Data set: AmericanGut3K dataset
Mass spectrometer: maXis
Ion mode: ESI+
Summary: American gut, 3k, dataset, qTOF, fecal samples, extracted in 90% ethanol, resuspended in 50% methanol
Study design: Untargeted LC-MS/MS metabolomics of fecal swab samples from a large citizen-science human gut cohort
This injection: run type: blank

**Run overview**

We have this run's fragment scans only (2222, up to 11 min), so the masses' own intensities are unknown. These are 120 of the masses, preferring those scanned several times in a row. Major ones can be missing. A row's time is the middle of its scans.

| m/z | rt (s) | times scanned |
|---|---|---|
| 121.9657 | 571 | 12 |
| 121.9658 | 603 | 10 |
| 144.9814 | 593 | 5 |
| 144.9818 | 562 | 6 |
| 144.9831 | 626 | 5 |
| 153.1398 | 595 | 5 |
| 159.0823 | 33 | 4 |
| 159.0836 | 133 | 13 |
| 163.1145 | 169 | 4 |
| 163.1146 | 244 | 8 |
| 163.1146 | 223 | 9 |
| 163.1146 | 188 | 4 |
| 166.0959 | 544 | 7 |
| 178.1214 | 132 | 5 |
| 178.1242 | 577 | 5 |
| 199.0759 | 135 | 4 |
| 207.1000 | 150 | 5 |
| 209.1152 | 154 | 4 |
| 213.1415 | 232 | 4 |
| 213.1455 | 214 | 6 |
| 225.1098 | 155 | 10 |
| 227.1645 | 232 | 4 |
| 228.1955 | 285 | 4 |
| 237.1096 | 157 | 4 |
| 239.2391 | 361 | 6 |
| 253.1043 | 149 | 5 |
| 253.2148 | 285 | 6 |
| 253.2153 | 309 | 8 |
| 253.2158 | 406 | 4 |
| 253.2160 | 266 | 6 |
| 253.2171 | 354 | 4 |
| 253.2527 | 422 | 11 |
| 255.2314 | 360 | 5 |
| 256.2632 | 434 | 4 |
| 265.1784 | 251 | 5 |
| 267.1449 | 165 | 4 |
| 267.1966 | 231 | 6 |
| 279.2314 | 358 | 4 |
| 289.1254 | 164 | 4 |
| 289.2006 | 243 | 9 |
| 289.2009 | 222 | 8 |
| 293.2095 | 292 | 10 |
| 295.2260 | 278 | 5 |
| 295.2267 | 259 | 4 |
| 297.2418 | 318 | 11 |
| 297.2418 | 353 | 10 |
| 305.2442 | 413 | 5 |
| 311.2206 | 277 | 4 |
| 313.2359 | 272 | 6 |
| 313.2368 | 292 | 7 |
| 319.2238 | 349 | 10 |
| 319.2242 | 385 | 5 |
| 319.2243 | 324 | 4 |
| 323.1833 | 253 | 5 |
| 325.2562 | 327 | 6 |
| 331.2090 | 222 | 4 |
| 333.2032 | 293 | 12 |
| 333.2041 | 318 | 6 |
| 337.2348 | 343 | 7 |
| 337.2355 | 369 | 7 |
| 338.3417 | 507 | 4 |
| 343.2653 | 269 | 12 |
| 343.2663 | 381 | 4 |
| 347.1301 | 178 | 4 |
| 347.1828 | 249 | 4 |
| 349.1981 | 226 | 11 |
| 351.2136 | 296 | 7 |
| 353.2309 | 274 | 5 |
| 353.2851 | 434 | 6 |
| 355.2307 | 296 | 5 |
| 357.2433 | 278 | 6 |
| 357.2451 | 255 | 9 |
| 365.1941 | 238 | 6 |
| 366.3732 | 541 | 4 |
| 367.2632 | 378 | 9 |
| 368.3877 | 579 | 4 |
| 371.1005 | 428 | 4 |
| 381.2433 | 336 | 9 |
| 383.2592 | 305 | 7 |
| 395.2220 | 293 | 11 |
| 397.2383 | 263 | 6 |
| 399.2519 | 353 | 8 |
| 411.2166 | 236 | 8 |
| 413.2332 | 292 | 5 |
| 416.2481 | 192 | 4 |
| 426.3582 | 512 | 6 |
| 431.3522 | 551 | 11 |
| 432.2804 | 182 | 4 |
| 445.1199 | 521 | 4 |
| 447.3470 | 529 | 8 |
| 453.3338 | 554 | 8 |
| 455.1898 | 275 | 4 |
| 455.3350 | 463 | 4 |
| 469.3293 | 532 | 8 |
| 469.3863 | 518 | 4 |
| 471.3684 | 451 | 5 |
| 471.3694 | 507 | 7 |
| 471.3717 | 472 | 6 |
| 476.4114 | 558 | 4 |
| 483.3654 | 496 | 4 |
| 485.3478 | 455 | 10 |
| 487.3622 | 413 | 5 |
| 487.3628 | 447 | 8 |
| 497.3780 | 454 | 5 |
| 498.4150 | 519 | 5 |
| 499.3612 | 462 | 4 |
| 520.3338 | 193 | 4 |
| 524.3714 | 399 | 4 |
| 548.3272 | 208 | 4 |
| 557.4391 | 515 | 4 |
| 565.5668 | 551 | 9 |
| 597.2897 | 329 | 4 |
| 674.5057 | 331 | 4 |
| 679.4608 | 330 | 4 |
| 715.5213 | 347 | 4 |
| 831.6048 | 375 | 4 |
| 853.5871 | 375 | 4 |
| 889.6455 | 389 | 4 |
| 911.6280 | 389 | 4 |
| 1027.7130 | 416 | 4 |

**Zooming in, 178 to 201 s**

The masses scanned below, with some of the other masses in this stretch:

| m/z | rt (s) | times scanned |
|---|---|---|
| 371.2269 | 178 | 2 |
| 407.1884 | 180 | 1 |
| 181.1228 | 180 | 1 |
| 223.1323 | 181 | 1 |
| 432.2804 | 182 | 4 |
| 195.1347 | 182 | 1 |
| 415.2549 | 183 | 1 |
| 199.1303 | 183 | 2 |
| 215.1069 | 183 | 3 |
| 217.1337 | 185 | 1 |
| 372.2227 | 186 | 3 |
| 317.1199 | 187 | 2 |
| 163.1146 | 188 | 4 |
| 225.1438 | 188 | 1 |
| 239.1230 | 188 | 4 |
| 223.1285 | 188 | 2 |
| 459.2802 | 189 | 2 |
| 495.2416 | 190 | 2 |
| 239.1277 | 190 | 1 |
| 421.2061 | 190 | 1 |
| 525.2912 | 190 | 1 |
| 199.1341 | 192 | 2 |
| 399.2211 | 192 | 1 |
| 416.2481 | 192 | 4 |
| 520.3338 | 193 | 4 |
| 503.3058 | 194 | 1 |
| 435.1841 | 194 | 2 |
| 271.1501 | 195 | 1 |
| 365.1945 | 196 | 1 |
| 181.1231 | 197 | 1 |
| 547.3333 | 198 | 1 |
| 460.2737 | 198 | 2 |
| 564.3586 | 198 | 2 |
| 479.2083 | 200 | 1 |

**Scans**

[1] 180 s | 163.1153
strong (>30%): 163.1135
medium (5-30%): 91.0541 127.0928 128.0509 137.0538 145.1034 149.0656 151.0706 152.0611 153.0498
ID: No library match. No confident formula. Precursor loses H2O to 145.1034, 2 H2O to 127.0928.

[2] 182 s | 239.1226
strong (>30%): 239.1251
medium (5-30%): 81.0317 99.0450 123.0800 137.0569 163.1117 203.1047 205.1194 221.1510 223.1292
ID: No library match. No confident formula. Small ions: 163.1117 C11H15O+.

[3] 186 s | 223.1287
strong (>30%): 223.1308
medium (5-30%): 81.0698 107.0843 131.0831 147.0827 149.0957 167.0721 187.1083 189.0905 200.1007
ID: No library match. No confident formula. Precursor loses 2 H2O to 187.1083. Small ions: 81.0698 C6H9+.

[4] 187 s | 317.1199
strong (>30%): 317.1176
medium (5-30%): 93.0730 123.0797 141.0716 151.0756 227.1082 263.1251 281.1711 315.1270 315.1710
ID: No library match. No confident formula.

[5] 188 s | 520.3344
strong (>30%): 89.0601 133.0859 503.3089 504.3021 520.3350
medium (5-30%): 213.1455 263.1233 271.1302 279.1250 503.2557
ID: Tentative composition C22H50NO12+.

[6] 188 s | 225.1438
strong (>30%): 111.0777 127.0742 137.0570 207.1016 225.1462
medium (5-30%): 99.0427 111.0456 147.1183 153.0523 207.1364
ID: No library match. No confident formula.

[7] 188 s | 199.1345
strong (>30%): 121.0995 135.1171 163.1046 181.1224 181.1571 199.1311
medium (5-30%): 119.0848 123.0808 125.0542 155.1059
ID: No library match. No confident formula. Precursor loses CH2O2 + H2O to 135.1171. Small ions: 135.1171 C10H15+, 123.0808 C8H11O+.

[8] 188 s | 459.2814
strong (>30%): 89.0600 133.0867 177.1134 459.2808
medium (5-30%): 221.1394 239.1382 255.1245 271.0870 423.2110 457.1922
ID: [M+H]+ of C20H42O11, probably decaethylene glycol, OCCOCCOCCOCCOCCOCCOCCOCCOCCOCCO. Class: Organooxygen compounds.
Annotated peaks:
89.0600 C4H9O2+ from *CCOCCO
133.0867 C6H13O3+ from *CCOCCOCCO
459.2808 C20H43O11+ precursor
Possible structures for C20H42O11 [M+H]+ (probability):
decaethylene glycol, OCCOCCOCCOCCOCCOCCOCCOCCOCCOCCO: 0.83
other: 0.17

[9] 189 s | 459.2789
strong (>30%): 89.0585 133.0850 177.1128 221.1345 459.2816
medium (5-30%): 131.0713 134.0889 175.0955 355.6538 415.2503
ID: Ion formula C20H43O11+; adduct and structure open.

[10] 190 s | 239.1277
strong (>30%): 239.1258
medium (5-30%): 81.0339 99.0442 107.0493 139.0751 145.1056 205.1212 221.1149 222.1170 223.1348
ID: Tentative composition C13H19O4+. This spectrum alone may not be enough to confirm it.

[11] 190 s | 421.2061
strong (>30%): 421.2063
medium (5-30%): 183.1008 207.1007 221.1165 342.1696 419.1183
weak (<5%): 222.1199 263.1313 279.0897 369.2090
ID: Tentative composition C17H34NaO10+. This ion alone may not settle the call.

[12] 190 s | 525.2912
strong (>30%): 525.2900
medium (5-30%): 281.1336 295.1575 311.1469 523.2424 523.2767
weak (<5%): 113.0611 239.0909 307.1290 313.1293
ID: Tentative composition C22H46NaO12+. This ion alone may not settle the call.

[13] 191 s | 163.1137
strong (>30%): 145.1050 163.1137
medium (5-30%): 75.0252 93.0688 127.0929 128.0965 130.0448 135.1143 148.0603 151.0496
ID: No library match. No confident formula. Precursor loses 2 H2O to 127.0929.

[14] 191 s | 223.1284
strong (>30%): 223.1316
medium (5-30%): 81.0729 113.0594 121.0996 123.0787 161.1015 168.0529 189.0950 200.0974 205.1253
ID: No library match. No confident formula.

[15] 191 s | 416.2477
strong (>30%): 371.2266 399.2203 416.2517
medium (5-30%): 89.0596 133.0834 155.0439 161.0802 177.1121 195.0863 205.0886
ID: C17H38NO10+; most likely C17H34O10 as [M+NH4]+. No structure assigned. A better scan would help confirm this.
Annotated peaks:
89.0596 C4H9O2+
161.0802 C7H13O4+
177.1121 C8H17O4+
195.0863 C7H15O6+
371.2266 C16H35O9+ (CH3NO lost)
399.2203 C17H35O10+ (NH3 lost)
416.2517 C17H38NO10+ precursor
Possible structures for C17H34O10 [M+NH4]+ (probability):
O=COCCOCCOCCOCCOCCOCCOCCOCCO (in silico): 0.14
other: 0.86

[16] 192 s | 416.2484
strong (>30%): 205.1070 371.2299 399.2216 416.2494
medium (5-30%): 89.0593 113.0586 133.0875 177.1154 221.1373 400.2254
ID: Tentative composition C17H38NO10+.
Annotated peaks:
89.0593 C4H9O2+
113.0586 C6H9O2+
177.1154 C11H15NO+•
205.1070 C9H17O5+
221.1373 C10H21O5+
399.2216 C17H35O10+ (NH3 lost)
416.2494 C17H38NO10+ precursor

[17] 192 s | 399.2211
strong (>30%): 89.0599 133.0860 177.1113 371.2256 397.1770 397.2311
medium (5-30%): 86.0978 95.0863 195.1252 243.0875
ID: Comes out with scan 15, and together they fit one molecule, C17H34O10, as [M+NH4]+ there and [M+H]+ here. Going by this scan only: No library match. No confident formula. Precursor loses CO to 371.2256. Small ions: 133.0860 C6H13O3+, 95.0863 C7H11+, 89.0599 C4H9O2+. Possible markers: 133.0860 (polyethylene glycol unit), 89.0599 (polyethylene glycol unit).

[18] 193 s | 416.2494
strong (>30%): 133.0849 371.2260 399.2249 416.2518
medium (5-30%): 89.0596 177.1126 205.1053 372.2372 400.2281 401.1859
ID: C17H38NO10+; most likely C17H34O10 as [M+NH4]+. No structure assigned.
Annotated peaks:
89.0596 C4H9O2+
133.0849 C6H13O3+
177.1126 C8H17O4+
205.1053 C9H17O5+
371.2260 C16H35O9+ (CH3NO lost)
416.2518 C17H38NO10+ precursor
Possible structures for C17H34O10 [M+NH4]+ (probability):
O=COCCOCCOCCOCCOCCOCCOCCOCCO (in silico): 0.19
other: 0.81

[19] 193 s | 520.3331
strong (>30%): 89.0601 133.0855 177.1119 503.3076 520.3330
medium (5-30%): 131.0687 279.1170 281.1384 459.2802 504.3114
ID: [M+NH4]+ of C22H46O12, probably undecaethylene glycol, OCCOCCOCCOCCOCCOCCOCCOCCOCCOCCOCCO. Class: Organooxygen compounds.
Annotated peaks:
89.0601 C4H9O2+ from *CCOCCO
133.0855 C6H13O3+ from *CCOCCOCCO
177.1119 C8H17O4+ from *CCOCCOCCOCCO
281.1384 C15H21O5+
459.2802 C20H43O11+ from *OCCOCCOCCOCCOCCOCCOCCOCCOCCOCCO
503.3076 C22H47O12+ (NH3 lost)
520.3330 C22H50NO12+ precursor
Possible structures for C22H46O12 [M+NH4]+ (probability):
undecaethylene glycol, OCCOCCOCCOCCOCCOCCOCCOCCOCCOCCOCCO: 0.82
other: 0.18

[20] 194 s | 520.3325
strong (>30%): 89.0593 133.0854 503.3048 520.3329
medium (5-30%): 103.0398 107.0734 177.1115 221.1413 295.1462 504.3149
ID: [M+NH4]+ of C22H46O12, probably undecaethylene glycol, OCCOCCOCCOCCOCCOCCOCCOCCOCCOCCOCCO.
Annotated peaks:
89.0593 C4H9O2+ from *CCOCCO
103.0398 C4H7O3+
133.0854 C6H13O3+ from *CCOCCOCCO
177.1115 C8H17O4+ from *CCOCCOCCOCCO
221.1413 C13H19NO2+•
503.3048 C22H47O12+ (NH3 lost)
520.3329 C22H50NO12+ precursor
Possible structures for C22H46O12 [M+NH4]+ (probability):
undecaethylene glycol, OCCOCCOCCOCCOCCOCCOCCOCCOCCOCCOCCO: 0.79
other: 0.21

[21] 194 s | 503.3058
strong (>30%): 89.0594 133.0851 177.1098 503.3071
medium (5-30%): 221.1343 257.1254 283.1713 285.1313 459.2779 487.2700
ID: Appears at about the same time as scan 19, and together they fit one molecule, C22H46O12, as [M+NH4]+ there and [M+H]+ here. [M+H]+ of C22H46O12, probably undecaethylene glycol, OCCOCCOCCOCCOCCOCCOCCOCCOCCOCCOCCO. Class: Organooxygen compounds.
Annotated peaks:
89.0594 C4H9O2+ from *CCOCCO
133.0851 C6H13O3+ from *CCOCCOCCO
459.2779 C20H43O11+ (C2H4O lost)
503.3071 C22H47O12+ precursor
Possible structures for C22H46O12 [M+H]+ (probability):
undecaethylene glycol, OCCOCCOCCOCCOCCOCCOCCOCCOCCOCCOCCO: 0.85
other: 0.15

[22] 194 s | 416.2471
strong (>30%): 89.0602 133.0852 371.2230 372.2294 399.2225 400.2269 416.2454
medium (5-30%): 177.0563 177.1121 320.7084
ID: Tentative composition C17H38NO10+. A better scan would help confirm this. Some main peaks are unassigned, so the spectrum may be mixed.

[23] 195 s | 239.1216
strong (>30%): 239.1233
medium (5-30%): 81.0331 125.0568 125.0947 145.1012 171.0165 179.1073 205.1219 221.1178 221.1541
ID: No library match. No confident formula. Small ions: 145.1012 C11H13+.

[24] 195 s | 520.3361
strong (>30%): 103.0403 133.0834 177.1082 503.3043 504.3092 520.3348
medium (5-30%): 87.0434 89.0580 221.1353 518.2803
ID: Ion formula C22H50NO12+; adduct and structure open. A better scan would help confirm this.

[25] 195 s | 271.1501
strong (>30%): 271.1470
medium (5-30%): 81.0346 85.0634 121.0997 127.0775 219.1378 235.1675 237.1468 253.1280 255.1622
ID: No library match. No confident formula.

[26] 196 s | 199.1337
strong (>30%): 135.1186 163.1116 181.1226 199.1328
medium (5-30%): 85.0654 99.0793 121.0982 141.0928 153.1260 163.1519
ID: Ion formula C11H19O3+; adduct and structure open.
Annotated peaks:
85.0654 C5H9O+
99.0793 C6H11O+
163.1116 C11H15O+ (2 H2O lost)
181.1226 C11H17O2+ (H2O lost)
199.1328 C11H19O3+ precursor

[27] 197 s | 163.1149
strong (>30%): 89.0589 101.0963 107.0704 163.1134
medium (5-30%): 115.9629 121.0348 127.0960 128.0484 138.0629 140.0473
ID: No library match. No confident formula. Small ions: 101.0963 C6H13O+.

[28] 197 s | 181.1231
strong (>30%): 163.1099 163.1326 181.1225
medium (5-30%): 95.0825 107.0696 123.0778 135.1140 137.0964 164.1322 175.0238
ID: Tentative composition C11H17O2+.

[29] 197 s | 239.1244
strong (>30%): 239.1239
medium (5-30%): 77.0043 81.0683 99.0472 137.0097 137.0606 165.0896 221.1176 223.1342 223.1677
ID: Tentative composition C11H20NaO4+. This spectrum alone may not be enough to confirm it.

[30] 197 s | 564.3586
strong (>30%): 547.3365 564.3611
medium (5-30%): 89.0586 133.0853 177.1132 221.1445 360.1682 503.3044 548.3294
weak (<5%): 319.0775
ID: Tentative composition C24H54NO13+.

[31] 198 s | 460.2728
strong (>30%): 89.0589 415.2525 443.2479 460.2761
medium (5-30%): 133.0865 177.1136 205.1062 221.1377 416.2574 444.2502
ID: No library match. Ranked ion formulas (unconfirmed): C23H42NO6S+ 0.52. If right, neutral C23H38O6S, [M+NH4]+. Under C23H42NO6S+: fragment formulas: 443.2479 C23H39O6S+, 415.2525 C22H39O5S+, 205.1062 C9H17O5+. Precursor loses CH3NO to 415.2525.

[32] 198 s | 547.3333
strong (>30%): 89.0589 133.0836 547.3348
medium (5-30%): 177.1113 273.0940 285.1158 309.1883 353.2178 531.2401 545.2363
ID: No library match. No confident formula. Small ions: 89.0589 C4H9O2+. Possible markers: 89.0589 (polyethylene glycol unit).

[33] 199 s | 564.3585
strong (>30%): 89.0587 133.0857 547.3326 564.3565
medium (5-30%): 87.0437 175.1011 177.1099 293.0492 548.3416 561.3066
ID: [M+NH4]+ of C24H50O13, probably dodecaethylene glycol, OCCOCCOCCOCCOCCOCCOCCOCCOCCOCCOCCOCCO.

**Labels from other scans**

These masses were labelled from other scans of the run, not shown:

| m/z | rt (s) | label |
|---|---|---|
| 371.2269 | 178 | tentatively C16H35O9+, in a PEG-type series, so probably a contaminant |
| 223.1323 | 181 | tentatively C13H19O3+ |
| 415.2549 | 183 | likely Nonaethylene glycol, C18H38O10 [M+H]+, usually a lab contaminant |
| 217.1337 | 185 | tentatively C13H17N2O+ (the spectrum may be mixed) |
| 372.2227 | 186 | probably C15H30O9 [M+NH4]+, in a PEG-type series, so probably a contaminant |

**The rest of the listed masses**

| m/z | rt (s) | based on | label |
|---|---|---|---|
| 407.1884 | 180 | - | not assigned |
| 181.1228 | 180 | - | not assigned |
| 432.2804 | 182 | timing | probably [M+NH4]+ of the molecule that gives 415.2549 (likely Nonaethylene glycol), usually a lab contaminant |
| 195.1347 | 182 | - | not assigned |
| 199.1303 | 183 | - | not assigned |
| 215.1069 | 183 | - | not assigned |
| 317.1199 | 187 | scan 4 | not assigned |
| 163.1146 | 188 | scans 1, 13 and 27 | not assigned |
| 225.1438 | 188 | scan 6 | not assigned |
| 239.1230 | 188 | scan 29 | tentatively C11H20NaO4+ |
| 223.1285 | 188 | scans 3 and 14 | not assigned |
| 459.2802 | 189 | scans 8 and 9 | likely decaethylene glycol, C20H42O11 [M+H]+, usually a lab contaminant |
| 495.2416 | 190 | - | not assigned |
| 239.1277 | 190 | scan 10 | tentatively C13H19O4+ |
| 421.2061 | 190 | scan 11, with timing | probably [M+Na]+ of the molecule that gives 416.2481 (C17H34O10), in a PEG-type series, so probably a contaminant |
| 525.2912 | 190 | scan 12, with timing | probably [M+Na]+ of the molecule that gives 503.3058 (likely undecaethylene glycol), usually a lab contaminant |
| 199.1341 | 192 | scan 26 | C11H19O3+ |
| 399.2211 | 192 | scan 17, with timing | probably [M+H]+ of the molecule that gives 416.2481 (C17H34O10), in a PEG-type series, so probably a contaminant |
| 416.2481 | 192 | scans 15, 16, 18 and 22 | probably C17H34O10 [M+NH4]+, in a PEG-type series, so probably a contaminant |
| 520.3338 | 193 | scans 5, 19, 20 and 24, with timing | probably [M+NH4]+ of the molecule that gives 503.3058 (likely undecaethylene glycol), usually a lab contaminant |
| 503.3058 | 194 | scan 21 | likely undecaethylene glycol, C22H46O12 [M+H]+, usually a lab contaminant |
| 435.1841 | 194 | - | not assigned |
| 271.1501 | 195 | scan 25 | not assigned |
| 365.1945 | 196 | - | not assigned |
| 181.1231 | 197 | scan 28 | tentatively C11H17O2+ |
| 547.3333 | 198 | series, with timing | probably [M+H]+ of the molecule that gives 564.3586 (likely dodecaethylene glycol), usually a lab contaminant |
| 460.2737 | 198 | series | probably an ethoxylated polymer, in a series with steps of C2H4O |
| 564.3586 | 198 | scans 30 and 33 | likely dodecaethylene glycol, C24H50O13 [M+NH4]+, usually a lab contaminant |
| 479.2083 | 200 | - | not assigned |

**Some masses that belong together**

- At 183 s, 2 masses probably come from one molecule, likely Nonaethylene glycol (C18H38O10), usually a lab contaminant: 415.2549 [M+H]+ and 432.2804 [M+NH4]+.
- At 192 s, 3 masses probably come from one molecule, C17H34O10, in a PEG-type series, so probably a contaminant: 416.2481 [M+NH4]+, 399.2211 [M+H]+ and 421.2061 [M+Na]+.
- At 194 s, 3 masses probably come from one molecule, likely undecaethylene glycol (C22H46O12), usually a lab contaminant: 503.3058 [M+H]+, 525.2912 [M+Na]+ and 520.3338 [M+NH4]+.
- At 198 s, 2 masses probably come from one molecule, likely dodecaethylene glycol (C24H50O13), usually a lab contaminant: 564.3586 [M+NH4]+ and 547.3333 [M+H]+.